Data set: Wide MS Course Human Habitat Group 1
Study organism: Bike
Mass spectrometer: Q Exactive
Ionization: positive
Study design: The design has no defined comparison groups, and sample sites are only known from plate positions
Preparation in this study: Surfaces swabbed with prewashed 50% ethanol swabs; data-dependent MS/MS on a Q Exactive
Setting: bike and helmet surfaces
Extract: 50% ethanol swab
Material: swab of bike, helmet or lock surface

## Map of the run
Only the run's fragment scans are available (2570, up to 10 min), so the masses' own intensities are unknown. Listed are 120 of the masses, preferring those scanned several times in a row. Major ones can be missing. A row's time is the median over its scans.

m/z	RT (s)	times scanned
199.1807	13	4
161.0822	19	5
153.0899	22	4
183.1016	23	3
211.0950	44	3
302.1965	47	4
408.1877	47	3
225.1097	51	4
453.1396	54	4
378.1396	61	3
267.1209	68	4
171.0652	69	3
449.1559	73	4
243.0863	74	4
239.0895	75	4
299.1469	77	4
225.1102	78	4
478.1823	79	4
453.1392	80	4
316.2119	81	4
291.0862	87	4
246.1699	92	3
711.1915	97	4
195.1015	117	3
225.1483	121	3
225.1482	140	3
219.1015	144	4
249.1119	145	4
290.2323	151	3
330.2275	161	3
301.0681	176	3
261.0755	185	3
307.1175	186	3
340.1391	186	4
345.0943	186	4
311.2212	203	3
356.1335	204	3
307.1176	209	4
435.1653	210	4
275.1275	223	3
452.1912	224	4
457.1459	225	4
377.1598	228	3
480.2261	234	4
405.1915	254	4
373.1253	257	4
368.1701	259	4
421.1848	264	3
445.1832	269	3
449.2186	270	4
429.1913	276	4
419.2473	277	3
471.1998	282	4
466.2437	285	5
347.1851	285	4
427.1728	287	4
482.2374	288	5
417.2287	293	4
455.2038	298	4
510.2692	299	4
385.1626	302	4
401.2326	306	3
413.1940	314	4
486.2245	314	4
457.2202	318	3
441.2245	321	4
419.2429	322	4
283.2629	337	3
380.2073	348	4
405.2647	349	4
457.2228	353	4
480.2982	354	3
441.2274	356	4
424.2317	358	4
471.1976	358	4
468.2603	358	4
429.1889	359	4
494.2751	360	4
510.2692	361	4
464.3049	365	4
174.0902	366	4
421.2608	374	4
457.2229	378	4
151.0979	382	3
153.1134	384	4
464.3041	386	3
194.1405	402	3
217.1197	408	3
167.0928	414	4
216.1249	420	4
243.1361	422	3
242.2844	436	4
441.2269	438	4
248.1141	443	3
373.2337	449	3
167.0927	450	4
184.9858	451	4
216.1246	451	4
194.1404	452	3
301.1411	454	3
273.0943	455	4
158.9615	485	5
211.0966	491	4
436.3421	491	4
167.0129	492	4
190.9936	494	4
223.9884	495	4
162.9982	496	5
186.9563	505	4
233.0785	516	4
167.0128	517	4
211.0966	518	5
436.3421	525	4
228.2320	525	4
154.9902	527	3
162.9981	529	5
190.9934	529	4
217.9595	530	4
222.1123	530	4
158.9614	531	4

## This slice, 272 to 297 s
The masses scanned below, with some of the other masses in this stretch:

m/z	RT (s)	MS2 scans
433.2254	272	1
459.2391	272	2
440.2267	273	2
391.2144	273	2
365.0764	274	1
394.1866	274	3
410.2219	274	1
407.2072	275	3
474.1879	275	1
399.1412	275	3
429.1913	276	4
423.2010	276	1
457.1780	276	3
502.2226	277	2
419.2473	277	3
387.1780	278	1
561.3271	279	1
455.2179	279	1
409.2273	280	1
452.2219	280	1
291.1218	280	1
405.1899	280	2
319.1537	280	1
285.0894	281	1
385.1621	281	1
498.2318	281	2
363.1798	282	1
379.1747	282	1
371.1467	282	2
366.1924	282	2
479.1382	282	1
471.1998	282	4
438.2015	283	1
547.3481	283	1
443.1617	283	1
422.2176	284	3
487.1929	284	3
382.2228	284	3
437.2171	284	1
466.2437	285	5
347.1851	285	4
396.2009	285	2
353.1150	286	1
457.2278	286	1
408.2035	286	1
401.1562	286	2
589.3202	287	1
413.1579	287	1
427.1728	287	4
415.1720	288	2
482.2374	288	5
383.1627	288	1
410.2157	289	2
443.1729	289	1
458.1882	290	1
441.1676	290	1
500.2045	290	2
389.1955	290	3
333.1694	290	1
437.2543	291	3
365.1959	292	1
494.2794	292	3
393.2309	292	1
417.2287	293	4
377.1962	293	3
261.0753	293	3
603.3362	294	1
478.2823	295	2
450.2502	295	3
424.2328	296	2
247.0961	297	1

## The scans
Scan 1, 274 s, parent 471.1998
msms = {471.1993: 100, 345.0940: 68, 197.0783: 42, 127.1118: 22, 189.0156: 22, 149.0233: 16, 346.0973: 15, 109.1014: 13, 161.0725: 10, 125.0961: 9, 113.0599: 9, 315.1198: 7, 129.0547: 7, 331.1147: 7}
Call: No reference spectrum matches. Formula: undetermined. By mass alone: 129.0547 C6H9O3+, 127.1118 C8H15O+, 113.0599 C6H9O2+, 109.1014 C8H13+.

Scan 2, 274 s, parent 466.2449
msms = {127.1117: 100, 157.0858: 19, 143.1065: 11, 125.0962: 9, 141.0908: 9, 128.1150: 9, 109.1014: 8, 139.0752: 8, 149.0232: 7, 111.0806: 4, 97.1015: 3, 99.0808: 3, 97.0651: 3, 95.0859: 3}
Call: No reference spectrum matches. Tentative formulas, best first: C24H36NO8+, score 0.21. By mass alone: 143.1065 C8H15O2+, 127.1117 C8H15O+, 109.1014 C8H13+.

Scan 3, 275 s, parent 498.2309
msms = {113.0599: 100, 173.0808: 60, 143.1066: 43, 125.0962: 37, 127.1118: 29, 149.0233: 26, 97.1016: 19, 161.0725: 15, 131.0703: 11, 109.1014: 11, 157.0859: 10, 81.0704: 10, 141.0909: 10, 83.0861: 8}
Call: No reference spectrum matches. Formula: undetermined. By mass alone: 157.0859 C8H13O3+, 143.1066 C8H15O2+, 131.0703 C6H11O3+, 127.1118 C8H15O+, 113.0599 C6H9O2+, 109.1014 C8H13+, 97.1016 C7H13+, 83.0861 C6H11+, 81.0704 C6H9+.

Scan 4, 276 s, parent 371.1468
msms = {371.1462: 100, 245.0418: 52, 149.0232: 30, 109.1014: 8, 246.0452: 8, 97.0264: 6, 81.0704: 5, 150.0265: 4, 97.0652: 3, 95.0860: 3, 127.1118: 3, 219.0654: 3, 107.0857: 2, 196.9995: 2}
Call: Ion C19H24NaO6+, likely [M+Na]+ of C19H24O6; structure open. Confidence 0.79.
Annotated peaks: 371.1462 C19H24NaO6+ (precursor) | 245.0418 C11H10NaO5+ (loss of C8H14O) | 219.0654 C12H11O4+ (loss of C7H13NaO2) | 127.1118 C8H15O+ | 109.1014 C8H13+ | 97.0652 C6H9O+ | 97.0264 C3H6NaO2+ | 95.0860 C7H11+ | 81.0704 C6H9+

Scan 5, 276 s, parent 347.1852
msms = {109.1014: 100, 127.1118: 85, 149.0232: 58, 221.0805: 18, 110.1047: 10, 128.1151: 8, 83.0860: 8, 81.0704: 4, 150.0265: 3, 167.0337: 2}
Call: The ion is C20H27O5+. Confidence 0.99.
Annotated peaks: 221.0805 C12H13O4+ (loss of C8H14O) | 127.1118 C8H15O+ | 109.1014 C8H13+ | 83.0860 C6H11+

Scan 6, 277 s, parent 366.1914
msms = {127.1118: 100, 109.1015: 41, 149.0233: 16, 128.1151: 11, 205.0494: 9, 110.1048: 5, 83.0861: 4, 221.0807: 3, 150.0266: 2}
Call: Comes out with scan 4, and the two masses fit one molecule, C19H24O6, as [M+Na]+ there and [M+NH4]+ here. The ion is then C19H28NO6+.
Annotated peaks: 205.0494 C11H9O4+ (loss of C8H19NO2) | 127.1118 C8H15O+ | 109.1015 C8H13+

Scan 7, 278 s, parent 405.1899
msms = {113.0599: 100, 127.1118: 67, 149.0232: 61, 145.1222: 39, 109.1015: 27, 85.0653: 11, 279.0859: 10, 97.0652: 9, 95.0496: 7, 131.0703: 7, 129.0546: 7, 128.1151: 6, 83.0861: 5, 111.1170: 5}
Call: Ion formula probably C22H29O7+. Confidence 0.65.
Annotated peaks: 279.0859 C14H15O6+ (loss of C8H14O) | 145.1222 C8H17O2+ | 131.0703 C6H11O3+ | 129.0546 C6H9O3+ | 127.1118 C8H15O+ | 113.0599 C6H9O2+ | 111.1170 C8H15+ | 109.1015 C8H13+ | 97.0652 C6H9O+ | 95.0496 C6H7O+ | 85.0653 C5H9O+ | 83.0861 C6H11+

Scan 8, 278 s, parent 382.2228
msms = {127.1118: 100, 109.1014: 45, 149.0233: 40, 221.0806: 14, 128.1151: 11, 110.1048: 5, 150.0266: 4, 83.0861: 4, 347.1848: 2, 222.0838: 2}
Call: Ion C20H32NO6+, likely [M+NH4]+ of C20H28O6; structure open. Confidence 0.98.
Annotated peaks: 221.0806 C12H13O4+ (loss of C8H19NO2) | 127.1118 C8H15O+ | 109.1014 C8H13+

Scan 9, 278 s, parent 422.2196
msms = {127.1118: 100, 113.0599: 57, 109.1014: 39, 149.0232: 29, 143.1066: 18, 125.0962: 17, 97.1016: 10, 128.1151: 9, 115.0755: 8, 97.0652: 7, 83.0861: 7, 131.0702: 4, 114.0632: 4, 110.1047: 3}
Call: Ion formula probably C22H32NO7+. Confidence 0.61.
Annotated peaks: 143.1066 C8H15O2+ | 131.0702 C6H11O3+ | 127.1118 C8H15O+ | 115.0755 C6H11O2+ | 113.0599 C6H9O2+ | 109.1014 C8H13+ | 97.1016 C7H13+ | 97.0652 C6H9O+ | 83.0861 C6H11+

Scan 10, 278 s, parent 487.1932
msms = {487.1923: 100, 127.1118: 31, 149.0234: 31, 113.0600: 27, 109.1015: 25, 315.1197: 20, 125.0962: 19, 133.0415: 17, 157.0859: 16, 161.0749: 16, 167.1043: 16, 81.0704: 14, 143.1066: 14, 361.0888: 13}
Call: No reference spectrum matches. Tentative formulas, best first: C24H32NaO9+, score 0.16. By mass alone: 157.0859 C8H13O3+, 143.1066 C8H15O2+, 127.1118 C8H15O+, 113.0600 C6H9O2+, 109.1015 C8H13+, 81.0704 C6H9+.

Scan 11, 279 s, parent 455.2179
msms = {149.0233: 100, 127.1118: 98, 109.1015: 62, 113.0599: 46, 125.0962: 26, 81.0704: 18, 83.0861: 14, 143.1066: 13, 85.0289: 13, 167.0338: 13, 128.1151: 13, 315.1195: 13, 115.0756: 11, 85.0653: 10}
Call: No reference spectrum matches. Tentative formulas, best first: C25H31N2O6+, score 0.62. Top candidate: [M+H]+ of C25H30N2O6. Assuming C25H31N2O6+: peaks explained: 167.0338 C8H7O4+, 143.1066 C8H15O2+, 127.1118 C8H15O+, 115.0756 C6H11O2+, 113.0599 C6H9O2+, 109.1015 C8H13+, 85.0653 C5H9O+, 85.0289 C4H5O2+, 83.0861 C6H11+, 81.0704 C6H9+.

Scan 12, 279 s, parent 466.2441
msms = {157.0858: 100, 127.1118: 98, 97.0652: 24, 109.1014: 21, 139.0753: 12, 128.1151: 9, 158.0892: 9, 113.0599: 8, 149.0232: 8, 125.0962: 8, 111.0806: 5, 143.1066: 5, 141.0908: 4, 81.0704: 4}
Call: Ion formula probably C24H36NO8+. Another ion of the same compound would help confirm this. Confidence 0.57.
Annotated peaks: 157.0858 C8H13O3+ | 143.1066 C8H15O2+ | 141.0908 C8H13O2+ | 139.0753 C8H11O2+ | 127.1118 C8H15O+ | 113.0599 C6H9O2+ | 111.0806 C7H11O+ | 109.1014 C8H13+ | 97.0652 C6H9O+

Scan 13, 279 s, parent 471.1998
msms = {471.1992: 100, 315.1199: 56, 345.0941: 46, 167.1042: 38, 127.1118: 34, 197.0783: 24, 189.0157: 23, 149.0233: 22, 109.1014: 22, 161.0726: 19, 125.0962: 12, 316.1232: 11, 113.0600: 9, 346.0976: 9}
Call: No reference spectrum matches. Formula: undetermined. By mass alone: 127.1118 C8H15O+, 113.0600 C6H9O2+, 109.1014 C8H13+.

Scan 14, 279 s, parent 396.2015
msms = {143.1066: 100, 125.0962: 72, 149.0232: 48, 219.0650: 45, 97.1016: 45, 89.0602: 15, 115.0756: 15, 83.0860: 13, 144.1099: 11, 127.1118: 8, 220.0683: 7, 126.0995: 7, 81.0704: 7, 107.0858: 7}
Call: Ion C20H30NO7+, likely [M+NH4]+ of C20H26O7; structure open. Confidence 0.94.
Annotated peaks: 219.0650 C12H11O4+ (loss of C8H19NO3) | 143.1066 C8H15O2+ | 127.1118 C8H15O+ | 115.0756 C6H11O2+ | 107.0858 C8H11+ | 97.1016 C7H13+ | 89.0602 C4H9O2+ | 83.0860 C6H11+ | 81.0704 C6H9+

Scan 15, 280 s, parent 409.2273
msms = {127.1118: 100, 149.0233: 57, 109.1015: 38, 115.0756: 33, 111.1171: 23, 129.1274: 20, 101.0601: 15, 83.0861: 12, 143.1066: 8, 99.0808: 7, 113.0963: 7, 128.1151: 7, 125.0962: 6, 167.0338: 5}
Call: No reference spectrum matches. Formula: undetermined. By mass alone: 143.1066 C8H15O2+, 129.1274 C8H17O+, 127.1118 C8H15O+, 115.0756 C6H11O2+, 113.0963 C7H13O+, 111.1171 C8H15+, 109.1015 C8H13+, 101.0601 C5H9O2+, 99.0808 C6H11O+, 83.0861 C6H11+.

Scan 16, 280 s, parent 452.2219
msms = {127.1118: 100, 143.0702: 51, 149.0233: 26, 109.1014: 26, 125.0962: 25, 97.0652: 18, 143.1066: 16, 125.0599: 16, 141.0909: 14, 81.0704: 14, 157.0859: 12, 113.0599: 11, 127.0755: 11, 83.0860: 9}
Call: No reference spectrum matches. Tentative formulas, best first: C30H30NO3+, score 0.70. Top candidate: [M+H]+ of C30H29NO3. Assuming C30H30NO3+: fragments: 157.0859 C8H13O3+, 143.1066 C8H15O2+, 143.0702 C7H11O3+, 141.0909 C8H13O2+, 127.1118 C8H15O+, 127.0755 C7H11O2+, 125.0599 C7H9O2+, 113.0599 C6H9O2+, 109.1014 C8H13+, 97.0652 C6H9O+, 83.0860 C6H11+, 81.0704 C6H9+.

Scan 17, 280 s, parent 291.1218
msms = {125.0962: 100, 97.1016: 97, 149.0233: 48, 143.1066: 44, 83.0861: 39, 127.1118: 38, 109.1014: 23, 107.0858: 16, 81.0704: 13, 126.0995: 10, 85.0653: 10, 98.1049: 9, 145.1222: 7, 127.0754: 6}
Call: The ion is C16H19O5+. Confidence 0.99.
Annotated peaks: 143.1066 C8H15O2+ (loss of C8H4O3) | 127.1118 C8H15O+ (loss of C8H4O4) | 127.0754 C7H11O2+ (loss of C9H8O3) | 109.1014 C8H13+ (loss of C8H6O5) | 107.0858 C8H11+ (loss of C8H8O5) | 97.1016 C7H13+ (loss of C9H6O5) | 85.0653 C5H9O+ | 83.0861 C6H11+ | 81.0704 C6H9+

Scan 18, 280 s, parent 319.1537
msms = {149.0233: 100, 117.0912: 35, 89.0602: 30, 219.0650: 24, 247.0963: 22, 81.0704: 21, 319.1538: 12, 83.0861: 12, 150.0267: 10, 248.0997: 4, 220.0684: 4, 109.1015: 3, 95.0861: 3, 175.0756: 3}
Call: Ion C18H23O5+, likely [M+H]+ of C18H22O5; structure open. Confidence 0.84.
Annotated peaks: 319.1538 C18H23O5+ (precursor) | 247.0963 C14H15O4+ (loss of C4H8O) | 219.0650 C12H11O4+ (loss of C6H12O) | 117.0912 C6H13O2+ | 83.0861 C6H11+ | 81.0704 C6H9+

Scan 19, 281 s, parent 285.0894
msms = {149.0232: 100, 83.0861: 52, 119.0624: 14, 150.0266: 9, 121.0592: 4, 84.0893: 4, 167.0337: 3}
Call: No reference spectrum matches. Tentative formulas, best first: C13H18O5P+, score 0.26. By mass alone: 83.0861 C6H11+.

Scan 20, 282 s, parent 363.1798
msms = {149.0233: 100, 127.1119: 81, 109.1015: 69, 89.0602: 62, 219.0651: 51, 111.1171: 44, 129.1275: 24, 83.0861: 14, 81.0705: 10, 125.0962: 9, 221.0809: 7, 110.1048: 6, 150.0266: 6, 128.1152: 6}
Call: Ion C20H27O6+, likely [M+H]+ of C20H26O6; structure open. Confidence 0.76. Class: Benzene and substituted derivatives.
Annotated peaks: 221.0809 C12H13O4+ (loss of C8H14O2) | 219.0651 C12H11O4+ (loss of C8H16O2) | 129.1275 C8H17O+ | 127.1119 C8H15O+ | 111.1171 C8H15+ | 109.1015 C8H13+ | 89.0602 C4H9O2+ | 83.0861 C6H11+ | 81.0705 C6H9+

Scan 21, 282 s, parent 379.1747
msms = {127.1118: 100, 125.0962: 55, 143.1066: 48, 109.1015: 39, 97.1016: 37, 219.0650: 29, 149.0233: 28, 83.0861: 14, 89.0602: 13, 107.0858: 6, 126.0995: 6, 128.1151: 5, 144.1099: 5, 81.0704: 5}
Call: Comes out with scan 14, and the two masses fit one molecule, C20H26O7, as [M+NH4]+ there and [M+H]+ here. So this ion is probably C20H27O7+.
Annotated peaks: 219.0650 C12H11O4+ (loss of C8H16O3) | 143.1066 C8H15O2+ | 127.1118 C8H15O+ | 109.1015 C8H13+ | 107.0858 C8H11+ | 97.1016 C7H13+ | 89.0602 C4H9O2+ | 83.0861 C6H11+ | 81.0704 C6H9+

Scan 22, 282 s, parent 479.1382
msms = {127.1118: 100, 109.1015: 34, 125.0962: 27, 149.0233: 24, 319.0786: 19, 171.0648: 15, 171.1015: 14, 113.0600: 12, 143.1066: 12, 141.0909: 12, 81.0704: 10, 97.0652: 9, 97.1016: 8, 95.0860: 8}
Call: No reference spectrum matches. Tentative formulas, best first: C19H27O14+, score 0.68. Assuming C19H27O14+: assigned product ions: 171.1015 C9H15O3+, 171.0648 C8H11O4+, 143.1066 C8H15O2+, 141.0909 C8H13O2+, 127.1118 C8H15O+, 113.0600 C6H9O2+, 109.1015 C8H13+, 97.1016 C7H13+, 97.0652 C6H9O+, 95.0860 C7H11+, 81.0704 C6H9+.

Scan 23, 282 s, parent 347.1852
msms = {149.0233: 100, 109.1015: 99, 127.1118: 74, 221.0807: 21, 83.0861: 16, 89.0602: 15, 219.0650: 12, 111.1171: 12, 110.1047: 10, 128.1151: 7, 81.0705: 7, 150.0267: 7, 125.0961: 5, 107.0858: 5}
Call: The ion is C20H27O5+. Confidence 0.99.
Annotated peaks: 221.0807 C12H13O4+ (loss of C8H14O) | 219.0650 C12H11O4+ (loss of C8H16O) | 127.1118 C8H15O+ | 111.1171 C8H15+ | 109.1015 C8H13+ | 107.0858 C8H11+ | 83.0861 C6H11+ | 81.0705 C6H9+

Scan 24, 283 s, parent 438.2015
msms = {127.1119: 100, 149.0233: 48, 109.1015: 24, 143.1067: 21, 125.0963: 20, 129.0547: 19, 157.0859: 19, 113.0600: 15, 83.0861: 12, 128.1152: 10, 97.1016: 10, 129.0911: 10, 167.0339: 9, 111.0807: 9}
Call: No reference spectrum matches. Tentative formulas, best first: C24H28N3O5+, score 0.50. By mass alone: 157.0859 C8H13O3+, 143.1067 C8H15O2+, 129.0911 C7H13O2+, 129.0547 C6H9O3+, 127.1119 C8H15O+, 113.0600 C6H9O2+, 111.0807 C7H11O+, 109.1015 C8H13+, 97.1016 C7H13+, 83.0861 C6H11+.

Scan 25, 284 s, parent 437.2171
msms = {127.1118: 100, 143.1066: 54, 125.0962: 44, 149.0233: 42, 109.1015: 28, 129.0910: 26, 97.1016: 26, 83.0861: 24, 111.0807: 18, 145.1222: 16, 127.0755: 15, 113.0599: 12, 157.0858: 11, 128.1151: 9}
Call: Ion formula probably C23H33O8+. Confidence 0.79.
Annotated peaks: 157.0858 C8H13O3+ | 145.1222 C8H17O2+ | 143.1066 C8H15O2+ | 129.0910 C7H13O2+ | 127.1118 C8H15O+ | 127.0755 C7H11O2+ | 113.0599 C6H9O2+ | 111.0807 C7H11O+ | 109.1015 C8H13+ | 97.1016 C7H13+ | 83.0861 C6H11+

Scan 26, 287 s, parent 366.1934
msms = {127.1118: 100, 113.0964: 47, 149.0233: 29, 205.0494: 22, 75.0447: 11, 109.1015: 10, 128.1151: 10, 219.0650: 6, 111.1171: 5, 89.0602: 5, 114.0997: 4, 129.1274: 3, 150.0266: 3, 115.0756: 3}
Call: Appears at about the same time as scan 4, and together they fit one molecule, C19H24O6, as [M+Na]+ there and [M+NH4]+ here. Going by this scan only: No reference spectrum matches. Formula: undetermined. By mass alone: 127.1118 C8H15O+, 113.0964 C7H13O+, 111.1171 C8H15+, 109.1015 C8H13+, 89.0602 C4H9O2+, 75.0447 C3H7O2+.

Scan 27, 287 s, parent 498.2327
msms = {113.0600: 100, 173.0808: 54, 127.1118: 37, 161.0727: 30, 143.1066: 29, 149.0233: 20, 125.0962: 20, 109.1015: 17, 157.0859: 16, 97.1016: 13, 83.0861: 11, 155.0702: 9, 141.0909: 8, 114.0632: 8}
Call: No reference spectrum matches. Formula: undetermined. By mass alone: 157.0859 C8H13O3+, 155.0702 C8H11O3+, 143.1066 C8H15O2+, 141.0909 C8H13O2+, 127.1118 C8H15O+, 113.0600 C6H9O2+, 109.1015 C8H13+, 97.1016 C7H13+, 83.0861 C6H11+.

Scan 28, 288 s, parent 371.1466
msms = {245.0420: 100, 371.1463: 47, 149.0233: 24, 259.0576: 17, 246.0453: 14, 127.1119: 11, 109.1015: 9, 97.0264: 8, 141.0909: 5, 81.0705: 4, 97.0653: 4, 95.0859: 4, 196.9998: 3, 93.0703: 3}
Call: Ion C19H24NaO6+, likely [M+Na]+ of C19H24O6; structure open. Confidence 0.79.
Annotated peaks: 371.1463 C19H24NaO6+ (precursor) | 259.0576 C12H12NaO5+ (loss of C7H12O) | 245.0420 C11H10NaO5+ (loss of C8H14O) | 141.0909 C8H13O2+ | 127.1119 C8H15O+ | 109.1015 C8H13+ | 97.0653 C6H9O+ | 97.0264 C3H6NaO2+ | 81.0705 C6H9+

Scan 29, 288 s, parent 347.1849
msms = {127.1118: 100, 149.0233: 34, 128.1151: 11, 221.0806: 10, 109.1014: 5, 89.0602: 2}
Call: The ion is C20H27O5+. Confidence 0.99.
Annotated peaks: 221.0806 C12H13O4+ (loss of C8H14O) | 127.1118 C8H15O+ | 109.1014 C8H13+

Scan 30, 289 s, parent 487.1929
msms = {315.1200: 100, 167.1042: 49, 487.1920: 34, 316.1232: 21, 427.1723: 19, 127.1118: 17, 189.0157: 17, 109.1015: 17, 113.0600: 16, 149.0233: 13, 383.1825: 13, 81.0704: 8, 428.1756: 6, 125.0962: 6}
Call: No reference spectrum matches. Formula: undetermined. Mass differences fit C2H4O2 to 427.1723. By mass alone: 127.1118 C8H15O+, 113.0600 C6H9O2+, 109.1015 C8H13+, 81.0704 C6H9+.

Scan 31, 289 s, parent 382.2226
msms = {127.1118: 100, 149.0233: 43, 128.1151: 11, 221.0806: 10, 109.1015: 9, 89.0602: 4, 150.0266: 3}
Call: Ion C20H32NO6+, likely [M+NH4]+ of C20H28O6; structure open. Confidence 0.98.
Annotated peaks: 221.0806 C12H13O4+ (loss of C8H19NO2) | 127.1118 C8H15O+ | 109.1015 C8H13+

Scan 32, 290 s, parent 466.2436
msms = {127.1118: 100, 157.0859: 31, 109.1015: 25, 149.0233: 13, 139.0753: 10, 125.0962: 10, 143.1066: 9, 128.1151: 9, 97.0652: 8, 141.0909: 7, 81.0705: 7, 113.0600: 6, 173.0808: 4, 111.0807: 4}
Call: Ion formula probably C24H36NO8+. Another ion of the same compound would help confirm this. Confidence 0.85.
Annotated peaks: 173.0808 C8H13O4+ | 157.0859 C8H13O3+ | 143.1066 C8H15O2+ | 141.0909 C8H13O2+ | 139.0753 C8H11O2+ | 127.1118 C8H15O+ | 113.0600 C6H9O2+ | 109.1015 C8H13+ | 97.0652 C6H9O+ | 81.0705 C6H9+

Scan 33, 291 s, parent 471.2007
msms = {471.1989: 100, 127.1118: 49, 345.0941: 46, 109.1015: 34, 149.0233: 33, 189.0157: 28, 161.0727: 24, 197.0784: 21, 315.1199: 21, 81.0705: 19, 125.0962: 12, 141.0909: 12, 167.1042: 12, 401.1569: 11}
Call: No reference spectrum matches. Formula: undetermined. By mass alone: 141.0909 C8H13O2+, 127.1118 C8H15O+, 109.1015 C8H13+, 81.0705 C6H9+.

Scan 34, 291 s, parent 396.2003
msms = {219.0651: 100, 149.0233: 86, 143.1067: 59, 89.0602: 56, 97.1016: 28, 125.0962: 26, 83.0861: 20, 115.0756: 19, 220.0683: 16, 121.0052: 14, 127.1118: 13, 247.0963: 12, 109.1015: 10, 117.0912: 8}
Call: Ion C20H30NO7+, likely [M+NH4]+ of C20H26O7; structure open. Confidence 0.93.
Annotated peaks: 247.0963 C14H15O4+ (loss of C6H15NO3) | 219.0651 C12H11O4+ (loss of C8H19NO3) | 143.1067 C8H15O2+ | 127.1118 C8H15O+ | 117.0912 C6H13O2+ | 115.0756 C6H11O2+ | 109.1015 C8H13+ | 97.1016 C7H13+ | 89.0602 C4H9O2+ | 83.0861 C6H11+

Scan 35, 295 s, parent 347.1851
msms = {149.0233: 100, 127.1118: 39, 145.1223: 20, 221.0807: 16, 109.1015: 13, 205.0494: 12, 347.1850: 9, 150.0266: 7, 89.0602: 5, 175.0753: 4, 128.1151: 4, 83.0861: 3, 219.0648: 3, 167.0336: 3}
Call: The ion is C20H27O5+. Confidence 0.99.
Annotated peaks: 347.1850 C20H27O5+ (precursor) | 221.0807 C12H13O4+ (loss of C8H14O) | 205.0494 C11H9O4+ (loss of C9H18O) | 145.1223 C8H17O2+ | 127.1118 C8H15O+ | 109.1015 C8H13+

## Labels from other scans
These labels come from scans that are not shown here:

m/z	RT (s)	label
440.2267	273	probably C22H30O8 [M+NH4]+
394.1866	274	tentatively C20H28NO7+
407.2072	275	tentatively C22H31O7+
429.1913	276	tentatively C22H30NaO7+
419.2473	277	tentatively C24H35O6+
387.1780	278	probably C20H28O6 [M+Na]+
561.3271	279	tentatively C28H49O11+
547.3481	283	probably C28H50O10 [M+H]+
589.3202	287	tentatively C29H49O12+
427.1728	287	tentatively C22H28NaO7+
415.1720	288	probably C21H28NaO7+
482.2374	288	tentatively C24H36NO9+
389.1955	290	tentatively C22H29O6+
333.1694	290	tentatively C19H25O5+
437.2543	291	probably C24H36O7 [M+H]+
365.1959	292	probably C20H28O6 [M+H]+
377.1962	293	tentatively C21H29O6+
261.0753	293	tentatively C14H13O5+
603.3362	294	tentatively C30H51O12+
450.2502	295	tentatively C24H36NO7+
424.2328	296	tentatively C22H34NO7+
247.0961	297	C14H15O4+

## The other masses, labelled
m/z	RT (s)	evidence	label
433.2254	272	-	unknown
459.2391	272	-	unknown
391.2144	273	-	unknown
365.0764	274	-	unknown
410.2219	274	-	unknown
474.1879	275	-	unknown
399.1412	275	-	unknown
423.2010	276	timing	probably [M+H]+ of the molecule that gives 440.2267 (C22H30O8)
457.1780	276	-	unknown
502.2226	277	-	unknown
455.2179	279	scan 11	unknown
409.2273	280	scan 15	unknown
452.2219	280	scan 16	unknown
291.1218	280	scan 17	C16H19O5+
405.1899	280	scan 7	tentatively C22H29O7+
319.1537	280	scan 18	probably C18H22O5 [M+H]+
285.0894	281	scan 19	unknown
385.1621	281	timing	probably [M+Na]+ of the molecule that gives 363.1798 (C20H26O6)
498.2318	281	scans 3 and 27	unknown
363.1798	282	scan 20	probably C20H26O6 [M+H]+
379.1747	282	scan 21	probably C20H26O7 [M+H]+
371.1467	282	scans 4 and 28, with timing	probably [M+Na]+ of the molecule that gives 366.1924 (C19H24O6)
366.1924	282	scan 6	probably C19H24O6 [M+NH4]+
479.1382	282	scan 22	unknown
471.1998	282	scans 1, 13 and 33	unknown
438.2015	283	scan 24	unknown
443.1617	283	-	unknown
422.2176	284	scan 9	tentatively C22H32NO7+
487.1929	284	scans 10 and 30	unknown
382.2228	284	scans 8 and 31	probably C20H28O6 [M+NH4]+
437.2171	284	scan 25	tentatively C23H33O8+
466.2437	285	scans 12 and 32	tentatively C24H36NO8+
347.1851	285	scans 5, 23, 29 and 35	C20H27O5+
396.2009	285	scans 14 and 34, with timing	probably [M+NH4]+ of the molecule that gives 379.1747 (C20H26O7)
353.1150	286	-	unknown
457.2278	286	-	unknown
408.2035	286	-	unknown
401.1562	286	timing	probably [M+Na]+ of the molecule that gives 379.1747 (C20H26O7)
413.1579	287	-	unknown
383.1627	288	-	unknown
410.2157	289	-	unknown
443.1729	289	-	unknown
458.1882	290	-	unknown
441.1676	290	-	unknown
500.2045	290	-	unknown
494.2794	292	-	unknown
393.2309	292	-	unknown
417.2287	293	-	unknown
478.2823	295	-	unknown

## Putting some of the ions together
- At 273 s, 2 masses probably come from one molecule, C22H30O8: 440.2267 [M+NH4]+ and 423.2010 [M+H]+.
- At 282 s, 2 masses probably come from one molecule, C20H26O6: 363.1798 [M+H]+ and 385.1621 [M+Na]+.
- At 282 s, 3 masses probably come from one molecule, C20H26O7: 379.1747 [M+H]+, 401.1562 [M+Na]+ and 396.2009 [M+NH4]+.
- At 282 s, 2 masses probably come from one molecule, C19H24O6: 366.1924 [M+NH4]+ and 371.1467 [M+Na]+.